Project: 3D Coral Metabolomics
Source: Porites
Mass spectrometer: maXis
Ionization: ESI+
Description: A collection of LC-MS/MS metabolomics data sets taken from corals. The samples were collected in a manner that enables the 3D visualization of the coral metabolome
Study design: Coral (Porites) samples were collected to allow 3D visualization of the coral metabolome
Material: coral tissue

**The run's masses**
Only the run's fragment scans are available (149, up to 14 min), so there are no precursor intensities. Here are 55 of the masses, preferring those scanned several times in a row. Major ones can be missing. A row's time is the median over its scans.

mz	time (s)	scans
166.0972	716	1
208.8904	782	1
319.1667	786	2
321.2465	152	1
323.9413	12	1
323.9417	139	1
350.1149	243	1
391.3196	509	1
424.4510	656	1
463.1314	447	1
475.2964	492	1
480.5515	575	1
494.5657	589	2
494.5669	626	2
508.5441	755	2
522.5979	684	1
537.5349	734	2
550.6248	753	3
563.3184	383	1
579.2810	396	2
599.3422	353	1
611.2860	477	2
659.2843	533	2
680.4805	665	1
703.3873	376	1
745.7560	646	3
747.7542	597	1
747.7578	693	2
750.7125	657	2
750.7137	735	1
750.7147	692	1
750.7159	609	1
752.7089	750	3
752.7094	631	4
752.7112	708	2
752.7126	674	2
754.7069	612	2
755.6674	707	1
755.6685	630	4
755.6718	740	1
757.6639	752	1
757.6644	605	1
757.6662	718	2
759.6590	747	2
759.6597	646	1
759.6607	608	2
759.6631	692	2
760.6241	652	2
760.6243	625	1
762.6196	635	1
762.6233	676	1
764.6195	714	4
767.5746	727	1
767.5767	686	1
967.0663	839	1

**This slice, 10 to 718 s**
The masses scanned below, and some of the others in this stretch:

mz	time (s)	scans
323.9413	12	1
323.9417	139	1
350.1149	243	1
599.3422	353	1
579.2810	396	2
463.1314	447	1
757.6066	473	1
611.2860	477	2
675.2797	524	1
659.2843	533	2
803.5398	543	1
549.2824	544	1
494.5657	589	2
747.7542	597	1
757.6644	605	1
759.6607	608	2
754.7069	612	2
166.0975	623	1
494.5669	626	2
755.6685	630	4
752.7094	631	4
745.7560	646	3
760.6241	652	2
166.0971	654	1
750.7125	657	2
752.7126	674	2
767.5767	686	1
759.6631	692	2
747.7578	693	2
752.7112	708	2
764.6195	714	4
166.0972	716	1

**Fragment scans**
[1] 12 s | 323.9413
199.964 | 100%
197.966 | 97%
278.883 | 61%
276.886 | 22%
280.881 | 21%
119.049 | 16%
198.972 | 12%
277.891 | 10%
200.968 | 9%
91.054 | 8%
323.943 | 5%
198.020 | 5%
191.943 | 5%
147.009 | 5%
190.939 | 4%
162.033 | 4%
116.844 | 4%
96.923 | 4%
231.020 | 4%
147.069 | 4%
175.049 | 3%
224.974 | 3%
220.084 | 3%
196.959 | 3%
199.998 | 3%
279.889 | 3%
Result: Likely inorganic or metal-containing ion.

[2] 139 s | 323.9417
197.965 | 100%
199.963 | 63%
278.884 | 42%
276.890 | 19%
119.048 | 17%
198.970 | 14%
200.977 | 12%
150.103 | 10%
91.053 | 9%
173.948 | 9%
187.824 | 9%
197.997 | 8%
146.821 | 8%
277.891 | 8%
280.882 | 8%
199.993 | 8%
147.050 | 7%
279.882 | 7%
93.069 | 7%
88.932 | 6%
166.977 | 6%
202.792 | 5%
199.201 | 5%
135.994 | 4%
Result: Likely inorganic or metal-containing ion.

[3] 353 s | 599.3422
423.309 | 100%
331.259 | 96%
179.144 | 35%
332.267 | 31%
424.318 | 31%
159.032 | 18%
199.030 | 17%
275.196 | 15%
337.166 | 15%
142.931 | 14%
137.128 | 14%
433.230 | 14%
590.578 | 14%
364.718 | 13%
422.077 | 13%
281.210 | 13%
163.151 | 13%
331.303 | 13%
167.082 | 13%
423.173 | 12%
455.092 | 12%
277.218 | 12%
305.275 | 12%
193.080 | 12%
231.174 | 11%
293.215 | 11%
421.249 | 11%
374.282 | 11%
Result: Ranked ion formulas (unconfirmed): C32H47N4O7+ 0.09. Neutral losses: C6H8O6 to 423.309.

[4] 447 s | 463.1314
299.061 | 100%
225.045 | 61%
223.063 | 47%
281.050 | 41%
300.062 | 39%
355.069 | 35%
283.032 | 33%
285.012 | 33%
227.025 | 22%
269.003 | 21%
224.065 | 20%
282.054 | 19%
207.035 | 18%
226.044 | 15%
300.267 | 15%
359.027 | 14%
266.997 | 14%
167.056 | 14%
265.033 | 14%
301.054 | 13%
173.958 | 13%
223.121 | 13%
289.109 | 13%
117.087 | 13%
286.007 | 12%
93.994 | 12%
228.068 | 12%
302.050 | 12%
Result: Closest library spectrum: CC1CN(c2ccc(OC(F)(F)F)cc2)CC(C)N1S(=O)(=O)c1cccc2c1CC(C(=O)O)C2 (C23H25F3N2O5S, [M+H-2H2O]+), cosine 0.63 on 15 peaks; too weak to name it.

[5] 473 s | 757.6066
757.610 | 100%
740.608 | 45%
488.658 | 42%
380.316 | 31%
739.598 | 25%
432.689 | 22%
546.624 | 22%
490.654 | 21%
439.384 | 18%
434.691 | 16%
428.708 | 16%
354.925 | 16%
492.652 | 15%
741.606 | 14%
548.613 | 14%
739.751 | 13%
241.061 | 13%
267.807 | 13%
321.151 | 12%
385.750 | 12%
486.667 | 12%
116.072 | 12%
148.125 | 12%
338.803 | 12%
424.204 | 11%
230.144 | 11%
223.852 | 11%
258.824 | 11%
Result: Neutral losses: H2O to 739.598. Low-mass fragments fit 116.072 C5H10NO2+.

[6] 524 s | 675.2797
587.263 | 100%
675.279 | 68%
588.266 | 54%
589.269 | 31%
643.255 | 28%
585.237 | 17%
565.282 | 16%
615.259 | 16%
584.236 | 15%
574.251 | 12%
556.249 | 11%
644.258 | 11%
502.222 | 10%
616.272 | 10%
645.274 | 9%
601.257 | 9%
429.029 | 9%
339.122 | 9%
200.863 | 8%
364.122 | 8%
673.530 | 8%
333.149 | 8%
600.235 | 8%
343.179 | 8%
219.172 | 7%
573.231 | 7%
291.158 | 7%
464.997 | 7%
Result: Neutral losses: CH4O to 643.255, C2H4O2 to 615.259.

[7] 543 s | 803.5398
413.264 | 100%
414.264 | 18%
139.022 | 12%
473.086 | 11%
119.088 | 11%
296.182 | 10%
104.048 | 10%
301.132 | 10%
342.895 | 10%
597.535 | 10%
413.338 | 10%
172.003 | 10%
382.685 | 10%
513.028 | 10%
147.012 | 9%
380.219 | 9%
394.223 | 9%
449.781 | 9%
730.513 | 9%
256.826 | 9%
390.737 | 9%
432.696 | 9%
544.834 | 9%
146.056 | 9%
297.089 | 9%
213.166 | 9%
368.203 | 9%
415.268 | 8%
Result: Tentatively Diisooctyl phthalate, CC(C)CCCCCOC(=O)c1ccccc1C(=O)OCCCCCC(C)C or a related isomer (C24H38O4, [2M+Na]+). Another ion of the same compound would help confirm this.
Assigned peaks: m/z 413.264 C24H38NaO4+

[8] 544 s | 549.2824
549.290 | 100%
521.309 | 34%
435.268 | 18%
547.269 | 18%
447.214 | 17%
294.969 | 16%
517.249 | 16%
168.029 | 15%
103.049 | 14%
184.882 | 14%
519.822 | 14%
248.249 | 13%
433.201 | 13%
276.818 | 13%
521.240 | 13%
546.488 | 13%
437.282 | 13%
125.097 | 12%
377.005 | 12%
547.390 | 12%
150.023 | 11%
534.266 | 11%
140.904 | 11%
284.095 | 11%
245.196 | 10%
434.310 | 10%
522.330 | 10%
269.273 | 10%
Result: Low-mass fragments fit 125.097 C8H13O+.

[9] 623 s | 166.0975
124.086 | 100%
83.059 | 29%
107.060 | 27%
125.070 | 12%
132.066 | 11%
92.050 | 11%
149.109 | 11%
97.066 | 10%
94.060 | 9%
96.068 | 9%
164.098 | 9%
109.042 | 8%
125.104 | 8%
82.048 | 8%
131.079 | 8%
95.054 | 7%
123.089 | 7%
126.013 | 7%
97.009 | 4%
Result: Likely formula C8H11N3O ([M+H]+, ion C8H12N3O+).
Chance of each structure for C8H11N3O [M+H]+: CC(=O)Nc1nc(N)ccc1C (in silico) 4% | CC(=O)Nc1cc(C)cc(N)n1 (in silico) 3% | CC(=O)Nc1ccc(C)c(N)n1 (in silico) 3% | something else 90%
Assigned peaks: m/z 92.050 C6H6N+ (loss of C2H6N2O) | m/z 97.066 C6H9O+ (loss of C2H3N3) | m/z 107.060 C6H7N2+ (loss of C2H5NO) | m/z 124.086 C6H10N3+ (loss of C2H2O) | m/z 125.070 C6H9N2O+ (loss of C2H3N)

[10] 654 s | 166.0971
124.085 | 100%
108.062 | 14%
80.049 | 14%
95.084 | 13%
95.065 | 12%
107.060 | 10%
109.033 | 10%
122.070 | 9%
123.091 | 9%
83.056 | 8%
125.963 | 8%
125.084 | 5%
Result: Low-mass fragments fit 107.060 C6H7N2+, 80.049 C5H6N+.

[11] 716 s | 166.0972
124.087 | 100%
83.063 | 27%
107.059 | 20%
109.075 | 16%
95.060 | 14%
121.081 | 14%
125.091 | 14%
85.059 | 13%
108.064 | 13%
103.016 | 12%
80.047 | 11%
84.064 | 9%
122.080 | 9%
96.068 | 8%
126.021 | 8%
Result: Tentative composition C8H12N3O+.
Assigned peaks: m/z 95.060 C5H7N2+ (loss of C3H5NO) | m/z 107.059 C6H7N2+ (loss of C2H5NO) | m/z 109.075 C6H9N2+ (loss of C2H3NO) | m/z 124.087 C6H10N3+ (loss of C2H2O)

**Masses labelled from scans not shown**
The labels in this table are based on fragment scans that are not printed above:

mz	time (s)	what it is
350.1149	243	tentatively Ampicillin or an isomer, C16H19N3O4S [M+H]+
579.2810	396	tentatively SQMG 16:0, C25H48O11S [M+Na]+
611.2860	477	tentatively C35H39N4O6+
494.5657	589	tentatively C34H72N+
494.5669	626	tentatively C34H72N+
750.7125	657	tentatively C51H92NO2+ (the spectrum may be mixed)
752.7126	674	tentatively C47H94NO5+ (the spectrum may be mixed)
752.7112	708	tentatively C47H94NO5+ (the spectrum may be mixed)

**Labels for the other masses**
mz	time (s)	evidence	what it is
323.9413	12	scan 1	probably an inorganic or metal-containing ion
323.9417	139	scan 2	probably an inorganic or metal-containing ion
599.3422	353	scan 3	unknown
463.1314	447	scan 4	unknown
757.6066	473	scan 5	unknown
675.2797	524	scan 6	unknown
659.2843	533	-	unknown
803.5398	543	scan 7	tentatively Diisooctyl phthalate or an isomer, C24H38O4 [2M+Na]+, usually a lab contaminant
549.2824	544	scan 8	unknown
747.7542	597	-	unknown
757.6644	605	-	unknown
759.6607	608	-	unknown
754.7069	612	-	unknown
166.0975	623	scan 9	probably C8H11N3O [M+H]+
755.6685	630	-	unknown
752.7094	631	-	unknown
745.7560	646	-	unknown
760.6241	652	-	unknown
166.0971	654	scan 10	unknown
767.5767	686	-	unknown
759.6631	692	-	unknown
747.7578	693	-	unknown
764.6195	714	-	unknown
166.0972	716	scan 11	tentatively C8H12N3O+